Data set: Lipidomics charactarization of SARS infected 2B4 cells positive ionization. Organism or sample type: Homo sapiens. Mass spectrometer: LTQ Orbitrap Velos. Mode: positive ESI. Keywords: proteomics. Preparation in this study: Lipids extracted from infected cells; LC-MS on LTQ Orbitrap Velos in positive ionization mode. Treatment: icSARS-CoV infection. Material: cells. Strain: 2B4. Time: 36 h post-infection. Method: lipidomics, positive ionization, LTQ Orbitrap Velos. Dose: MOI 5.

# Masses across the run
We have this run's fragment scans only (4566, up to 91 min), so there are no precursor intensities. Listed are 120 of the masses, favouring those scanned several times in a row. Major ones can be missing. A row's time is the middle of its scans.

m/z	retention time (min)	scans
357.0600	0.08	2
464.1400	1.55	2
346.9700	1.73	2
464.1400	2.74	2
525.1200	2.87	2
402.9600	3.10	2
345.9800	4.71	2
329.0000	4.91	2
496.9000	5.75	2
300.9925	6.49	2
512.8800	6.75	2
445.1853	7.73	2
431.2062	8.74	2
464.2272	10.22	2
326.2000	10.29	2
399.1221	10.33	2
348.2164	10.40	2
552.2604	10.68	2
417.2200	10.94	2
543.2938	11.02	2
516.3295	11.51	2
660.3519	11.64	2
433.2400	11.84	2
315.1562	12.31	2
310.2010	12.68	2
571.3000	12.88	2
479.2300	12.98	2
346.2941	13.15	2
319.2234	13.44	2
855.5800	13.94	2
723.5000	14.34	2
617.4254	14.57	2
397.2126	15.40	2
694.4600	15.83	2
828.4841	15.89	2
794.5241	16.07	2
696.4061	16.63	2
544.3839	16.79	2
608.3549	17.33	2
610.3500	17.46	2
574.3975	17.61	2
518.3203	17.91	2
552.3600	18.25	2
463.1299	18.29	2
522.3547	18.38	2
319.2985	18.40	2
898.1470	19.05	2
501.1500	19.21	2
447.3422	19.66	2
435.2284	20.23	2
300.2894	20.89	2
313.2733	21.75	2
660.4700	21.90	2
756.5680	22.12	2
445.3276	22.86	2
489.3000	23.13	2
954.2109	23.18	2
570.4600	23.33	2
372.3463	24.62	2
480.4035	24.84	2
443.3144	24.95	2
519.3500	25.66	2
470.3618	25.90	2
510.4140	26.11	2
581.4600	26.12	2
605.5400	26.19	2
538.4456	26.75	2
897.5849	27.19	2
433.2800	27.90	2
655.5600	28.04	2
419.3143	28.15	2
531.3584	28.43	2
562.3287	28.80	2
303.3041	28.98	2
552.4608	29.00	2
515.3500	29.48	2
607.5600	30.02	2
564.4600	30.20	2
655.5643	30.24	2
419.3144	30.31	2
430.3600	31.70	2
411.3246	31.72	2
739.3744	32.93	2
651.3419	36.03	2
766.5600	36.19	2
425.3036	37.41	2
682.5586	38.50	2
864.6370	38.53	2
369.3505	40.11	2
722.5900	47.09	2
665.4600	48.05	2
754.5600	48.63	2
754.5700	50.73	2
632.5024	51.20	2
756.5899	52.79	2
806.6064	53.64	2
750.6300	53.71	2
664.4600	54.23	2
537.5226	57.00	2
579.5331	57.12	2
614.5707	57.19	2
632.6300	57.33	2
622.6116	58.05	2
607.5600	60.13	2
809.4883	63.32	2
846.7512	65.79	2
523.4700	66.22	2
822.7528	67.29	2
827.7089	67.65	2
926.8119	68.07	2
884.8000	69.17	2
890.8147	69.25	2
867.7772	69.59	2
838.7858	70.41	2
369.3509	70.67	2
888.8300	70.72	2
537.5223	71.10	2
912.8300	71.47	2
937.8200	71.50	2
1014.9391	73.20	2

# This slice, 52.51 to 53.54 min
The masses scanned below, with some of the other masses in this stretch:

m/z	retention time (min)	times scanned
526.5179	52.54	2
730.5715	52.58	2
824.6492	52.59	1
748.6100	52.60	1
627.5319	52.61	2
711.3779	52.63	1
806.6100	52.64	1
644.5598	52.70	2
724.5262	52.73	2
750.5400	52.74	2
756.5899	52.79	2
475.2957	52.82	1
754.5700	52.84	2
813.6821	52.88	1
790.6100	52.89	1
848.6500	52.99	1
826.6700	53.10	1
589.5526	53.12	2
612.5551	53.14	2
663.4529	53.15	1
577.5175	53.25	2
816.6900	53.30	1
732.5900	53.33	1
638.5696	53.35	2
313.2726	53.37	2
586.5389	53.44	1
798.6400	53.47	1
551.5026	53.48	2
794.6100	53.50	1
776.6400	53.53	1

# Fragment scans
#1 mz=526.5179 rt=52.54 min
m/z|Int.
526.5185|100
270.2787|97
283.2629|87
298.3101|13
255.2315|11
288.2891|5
Composition C33H68NO3+; not identified further. A better scan would help confirm this.
Peak assignments:
526.5185 precursor
298.3101 C19H40NO+
288.2891 C17H38NO2+
283.2629 C18H35O2+
270.2787 C17H36NO+
255.2315 C16H31O2+

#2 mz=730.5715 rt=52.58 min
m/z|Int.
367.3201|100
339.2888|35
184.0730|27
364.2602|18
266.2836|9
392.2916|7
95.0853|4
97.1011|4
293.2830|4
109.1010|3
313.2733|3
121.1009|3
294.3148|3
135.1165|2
Composition C41H81NO7P+; not identified further. Likely class: Glycerophospholipids.
Peak assignments:
392.2916 C20H43NO4P+
367.3201 C23H43O3+
364.2602 C18H39NO4P+
339.2888 C21H39O3+
266.2836 C18H36N+
184.0730 C5H15NO4P+
95.0853 C7H11+

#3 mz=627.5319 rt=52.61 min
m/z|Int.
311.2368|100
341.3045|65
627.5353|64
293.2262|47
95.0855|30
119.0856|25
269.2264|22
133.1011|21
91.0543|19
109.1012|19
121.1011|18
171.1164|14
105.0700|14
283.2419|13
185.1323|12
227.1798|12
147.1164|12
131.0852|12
Likely formula C41H72O5 ([M+H-H2O]+, ion C41H71O4+). Likely class: Glycerolipids.
Peak assignments:
627.5353 precursor
341.3045 C21H41O3+
311.2368 C22H31O+
293.2262 C22H29+
283.2419 C21H31+
269.2264 C20H29+
227.1798 C17H23+
185.1323 C14H17+
171.1164 C13H15+
147.1164 C11H15+
133.1011 C10H13+
131.0852 C10H11+
121.1011 C9H13+
119.0856 C9H11+
109.1012 C8H13+
105.0700 C8H9+
95.0855 C7H11+
91.0543 C7H7+

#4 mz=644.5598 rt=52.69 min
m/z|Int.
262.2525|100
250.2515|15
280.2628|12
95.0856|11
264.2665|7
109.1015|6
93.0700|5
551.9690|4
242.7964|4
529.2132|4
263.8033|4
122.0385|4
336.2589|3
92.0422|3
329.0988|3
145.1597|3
Best ion formula, uncertain: C41H74NO4+. A better scan would help confirm this.
Peak assignments:
280.2628 C18H34NO+
262.2525 C18H32N+
250.2515 C17H32N+
109.1015 C8H13+
95.0856 C7H11+
93.0700 C7H9+

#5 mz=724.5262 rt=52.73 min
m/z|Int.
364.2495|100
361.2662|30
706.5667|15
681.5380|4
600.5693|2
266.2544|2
Best ion formula, uncertain: C41H75NO7P+. Likely class: Glycerophospholipids.
Peak assignments:
364.2495 C21H34NO4+

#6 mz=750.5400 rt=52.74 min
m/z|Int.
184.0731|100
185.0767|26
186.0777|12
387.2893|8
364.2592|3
Best ion formula, uncertain: C43H77NO7P+. Likely class: Glycerophospholipids.
Peak assignments:
387.2893 C25H39O3+
184.0731 C5H15NO4P+

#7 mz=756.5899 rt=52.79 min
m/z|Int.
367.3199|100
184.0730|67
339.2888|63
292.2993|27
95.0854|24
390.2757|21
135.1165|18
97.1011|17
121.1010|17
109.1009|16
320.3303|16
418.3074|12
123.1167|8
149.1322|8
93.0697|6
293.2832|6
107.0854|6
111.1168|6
Composition C43H83NO7P+; not identified further. Likely class: Glycerophospholipids.
Peak assignments:
418.3074 C22H45NO4P+
390.2757 C20H41NO4P+
367.3199 C23H43O3+
339.2888 C21H39O3+
320.3303 C22H42N+
293.2832 C20H37O+
292.2993 C20H38N+
184.0730 C5H15NO4P+
149.1322 C11H17+
135.1165 C10H15+
123.1167 C9H15+
121.1010 C9H13+
111.1168 C8H15+
109.1009 C8H13+
107.0854 C8H11+
97.1011 C7H13+
95.0854 C7H11+
93.0697 C7H9+

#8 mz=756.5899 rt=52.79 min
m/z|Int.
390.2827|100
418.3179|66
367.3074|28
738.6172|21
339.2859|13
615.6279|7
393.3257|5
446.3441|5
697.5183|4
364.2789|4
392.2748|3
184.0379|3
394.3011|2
Best ion formula, uncertain: C43H83NO7P+. A better scan would help confirm this.

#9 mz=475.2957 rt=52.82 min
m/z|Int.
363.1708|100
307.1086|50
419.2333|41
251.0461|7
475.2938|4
Likely formula C28H43O4P ([M+H]+, ion C28H44O4P+). Likely class: Organic phosphoric acids and derivatives.
Peak assignments:
475.2938 precursor
419.2333 C24H36O4P+ loss of C4H8
363.1708 C20H28O4P+
307.1086 C16H20O4P+
251.0461 C12H12O4P+
Ranked candidates for C28H43O4P [M+H]+:
bis(2,4-ditert-butylphenyl) hydrogen phosphate, CC(C)(C)c1ccc(OP(=O)(O)Oc2ccc(C(C)(C)C)cc2C(C)(C)C)c(C(C)(C)C)c1 0.36
other 0.64

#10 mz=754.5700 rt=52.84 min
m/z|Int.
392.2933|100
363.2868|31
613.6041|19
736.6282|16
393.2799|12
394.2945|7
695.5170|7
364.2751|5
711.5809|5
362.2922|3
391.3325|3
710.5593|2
Best ion formula, uncertain: C43H81NO7P+. Likely class: Glycerophospholipids.
Peak assignments:
394.2945 C23H40NO4+
393.2799 C27H37O2+

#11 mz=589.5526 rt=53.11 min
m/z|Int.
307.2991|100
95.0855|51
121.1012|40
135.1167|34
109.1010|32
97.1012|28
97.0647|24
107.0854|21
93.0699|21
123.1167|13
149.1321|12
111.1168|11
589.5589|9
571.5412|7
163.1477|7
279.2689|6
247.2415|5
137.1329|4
Likely formula C39H72O3 ([M+H]+, ion C39H73O3+).
Peak assignments:
589.5589 precursor
571.5412 C39H71O2+ loss of H2O
307.2991 C21H39O+
279.2689 C19H35O+
247.2415 C18H31+
163.1477 C12H19+
149.1321 C11H17+
137.1329 C10H17+
135.1167 C10H15+
123.1167 C9H15+
121.1012 C9H13+
111.1168 C8H15+
109.1010 C8H13+
107.0854 C8H11+
97.1012 C7H13+
97.0647 C6H9O+
95.0855 C7H11+
93.0699 C7H9+

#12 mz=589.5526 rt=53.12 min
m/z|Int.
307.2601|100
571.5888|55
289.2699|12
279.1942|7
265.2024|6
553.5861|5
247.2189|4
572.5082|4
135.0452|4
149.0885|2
Composition C39H73O3+; not identified further. A better scan would help confirm this.

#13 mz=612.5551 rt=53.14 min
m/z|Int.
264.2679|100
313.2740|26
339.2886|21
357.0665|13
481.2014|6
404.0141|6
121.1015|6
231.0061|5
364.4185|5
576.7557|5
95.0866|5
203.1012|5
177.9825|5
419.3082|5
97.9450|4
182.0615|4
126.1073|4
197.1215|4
Composition C37H74NO5+; not identified further. A better scan would help confirm this.
Peak assignments:
339.2886 C21H39O3+
313.2740 C19H37O3+
264.2679 C18H34N+
121.1015 C9H13+

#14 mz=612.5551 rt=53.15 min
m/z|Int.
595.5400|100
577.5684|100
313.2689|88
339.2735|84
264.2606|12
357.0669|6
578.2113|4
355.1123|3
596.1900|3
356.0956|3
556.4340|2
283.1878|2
Composition C37H74NO5+; not identified further. Some main peaks are unassigned, so the spectrum may be mixed.

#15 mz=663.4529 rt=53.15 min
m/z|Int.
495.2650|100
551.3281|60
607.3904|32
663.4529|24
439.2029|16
[M+H]+ of Tris(2,4-di-tert-butylphenyl)phosphate (C42H63O4P); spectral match. CC(C)(C)c1ccc(OP(=O)(Oc2ccc(C(C)(C)C)cc2C(C)(C)C)Oc2ccc(C(C)(C)C)cc2C(C)(C)C)c(C(C)(C)C)c1. Belongs to Organic phosphoric acids and derivatives.
Peak assignments:
663.4529 precursor
607.3904 C38H56O4P+ loss of C4H8
551.3281 C34H48O4P+
495.2650 C30H40O4P+
439.2029 C26H32O4P+

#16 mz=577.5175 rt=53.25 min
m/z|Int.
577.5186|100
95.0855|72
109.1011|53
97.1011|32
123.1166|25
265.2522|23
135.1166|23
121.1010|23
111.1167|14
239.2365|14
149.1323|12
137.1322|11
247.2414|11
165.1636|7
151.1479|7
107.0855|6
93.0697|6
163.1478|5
Composition C37H69O4+; not identified further. Likely class: Glycerolipids.
Peak assignments:
577.5186 precursor
265.2522 C18H33O+
247.2414 C18H31+
239.2365 C16H31O+
165.1636 C12H21+
163.1478 C12H19+
151.1479 C11H19+
149.1323 C11H17+
137.1322 C10H17+
135.1166 C10H15+
123.1166 C9H15+
121.1010 C9H13+
111.1167 C8H15+
109.1011 C8H13+
107.0855 C8H11+
97.1011 C7H13+
95.0855 C7H11+
93.0697 C7H9+

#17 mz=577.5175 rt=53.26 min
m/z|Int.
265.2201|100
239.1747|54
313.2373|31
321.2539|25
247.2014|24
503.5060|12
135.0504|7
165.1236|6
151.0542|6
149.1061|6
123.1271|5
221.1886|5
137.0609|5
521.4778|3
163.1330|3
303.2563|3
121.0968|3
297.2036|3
Best ion formula, uncertain: C37H69O4+. A better scan would help confirm this. Some main peaks are unassigned, so the spectrum may be mixed.

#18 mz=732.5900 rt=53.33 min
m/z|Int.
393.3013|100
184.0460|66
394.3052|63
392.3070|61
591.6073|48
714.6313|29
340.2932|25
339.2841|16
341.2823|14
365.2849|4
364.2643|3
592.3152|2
Composition C41H83NO7P+; not identified further. Likely class: Glycerophospholipids. A better scan would help confirm this.
Peak assignments:
591.6073 C40H79O2+
394.3052 C24H42O4+•
393.3013 C24H41O4+
365.2849 C26H37O+
341.2823 C24H37O+

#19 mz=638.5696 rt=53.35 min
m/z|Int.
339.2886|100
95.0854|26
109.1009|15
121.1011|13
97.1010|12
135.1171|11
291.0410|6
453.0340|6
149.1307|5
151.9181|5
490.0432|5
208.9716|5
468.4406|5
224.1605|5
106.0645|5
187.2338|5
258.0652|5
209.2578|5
Likely formula C39H72O5 ([M+NH4]+, ion C39H76NO5+). Likely class: Glycerolipids.
Peak assignments:
468.4406 C29H58NO3+
339.2886 C21H39O3+
135.1171 C10H15+
121.1011 C9H13+
109.1009 C8H13+
97.1010 C7H13+
95.0854 C7H11+

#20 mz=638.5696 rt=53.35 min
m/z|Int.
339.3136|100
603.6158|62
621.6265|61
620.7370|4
Composition C39H76NO5+; not identified further. A better scan would help confirm this. Some main peaks are unassigned, so the spectrum may be mixed.

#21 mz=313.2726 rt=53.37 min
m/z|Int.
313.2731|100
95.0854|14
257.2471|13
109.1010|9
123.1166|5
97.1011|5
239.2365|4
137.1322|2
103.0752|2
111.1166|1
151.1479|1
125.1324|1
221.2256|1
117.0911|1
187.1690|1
Composition C19H37O3+; not identified further. Likely class: Glycerolipids.
Peak assignments:
313.2731 precursor
257.2471 C16H33O2+ loss of C3H4O
239.2365 C16H31O+ loss of C3H6O2
221.2256 C16H29+ loss of C3H8O3
151.1479 C11H19+
137.1322 C10H17+
125.1324 C9H17+
123.1166 C9H15+
117.0911 C6H13O2+
111.1166 C8H15+
109.1010 C8H13+
103.0752 C5H11O2+
97.1011 C7H13+
95.0854 C7H11+

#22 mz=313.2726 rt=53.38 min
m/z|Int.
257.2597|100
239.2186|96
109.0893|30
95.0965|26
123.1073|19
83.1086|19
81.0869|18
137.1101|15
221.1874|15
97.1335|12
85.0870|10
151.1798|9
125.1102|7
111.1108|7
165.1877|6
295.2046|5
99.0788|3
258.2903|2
Composition C19H37O3+; not identified further. A better scan would help confirm this. Some main peaks are unassigned, so the spectrum may be mixed.

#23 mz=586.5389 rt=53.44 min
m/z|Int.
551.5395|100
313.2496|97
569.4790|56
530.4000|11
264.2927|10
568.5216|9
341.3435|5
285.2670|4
Best ion formula, uncertain: C35H72NO5+. A better scan would help confirm this. Some main peaks are unassigned, so the spectrum may be mixed.

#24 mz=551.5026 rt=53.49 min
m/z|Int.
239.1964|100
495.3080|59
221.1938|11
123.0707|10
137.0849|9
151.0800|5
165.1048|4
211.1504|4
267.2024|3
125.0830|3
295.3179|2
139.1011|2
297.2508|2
Composition C35H67O4+; not identified further. A better scan would help confirm this.

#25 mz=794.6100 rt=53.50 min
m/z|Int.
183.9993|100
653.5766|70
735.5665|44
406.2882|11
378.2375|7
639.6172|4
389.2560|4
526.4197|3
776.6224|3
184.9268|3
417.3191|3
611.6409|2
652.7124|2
Best ion formula, uncertain: C46H85NO7P+. Likely class: Glycerophospholipids.
Peak assignments:
735.5665 C44H80O6P+ loss of C2H5NO

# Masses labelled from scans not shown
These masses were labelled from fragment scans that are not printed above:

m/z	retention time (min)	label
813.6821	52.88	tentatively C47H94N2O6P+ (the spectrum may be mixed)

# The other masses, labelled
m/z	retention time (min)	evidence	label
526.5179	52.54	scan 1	probably C33H68NO3+
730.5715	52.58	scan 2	C41H81NO7P+
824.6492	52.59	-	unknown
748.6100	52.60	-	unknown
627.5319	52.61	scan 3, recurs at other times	probably C41H72O5 [M+H-H2O]+ (perhaps background, or a peak's tail)
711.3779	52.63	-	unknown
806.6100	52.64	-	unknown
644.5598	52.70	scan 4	tentatively C41H74NO4+
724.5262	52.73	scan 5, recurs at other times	tentatively C41H75NO7P+ (perhaps background, or a peak's tail)
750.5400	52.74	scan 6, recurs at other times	tentatively C43H77NO7P+ (perhaps background, or a peak's tail)
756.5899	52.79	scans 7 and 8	C43H83NO7P+
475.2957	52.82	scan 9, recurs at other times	probably C28H43O4P [M+H]+ (perhaps background, or a peak's tail)
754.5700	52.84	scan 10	tentatively C43H81NO7P+
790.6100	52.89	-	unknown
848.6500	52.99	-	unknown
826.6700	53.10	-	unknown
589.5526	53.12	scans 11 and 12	probably C39H72O3 [M+H]+
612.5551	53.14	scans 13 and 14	probably C37H74NO5+
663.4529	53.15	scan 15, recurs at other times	putatively Tris(2,4-di-tert-butylphenyl)phosphate, C42H63O4P [M+H]+, usually a lab contaminant (perhaps background, or a peak's tail)
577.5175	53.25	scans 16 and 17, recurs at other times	C37H69O4+ (perhaps background, or a peak's tail)
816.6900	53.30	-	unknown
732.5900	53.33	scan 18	probably C41H83NO7P+
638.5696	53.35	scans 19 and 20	probably C39H72O5 [M+NH4]+
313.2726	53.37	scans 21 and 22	C19H37O3+
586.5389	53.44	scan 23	tentatively C35H72NO5+ (the spectrum may be mixed)
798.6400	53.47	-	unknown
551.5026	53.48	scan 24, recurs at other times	probably C35H67O4+ (perhaps background, or a peak's tail)
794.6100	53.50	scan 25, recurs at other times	tentatively C46H85NO7P+ (perhaps background, or a peak's tail)
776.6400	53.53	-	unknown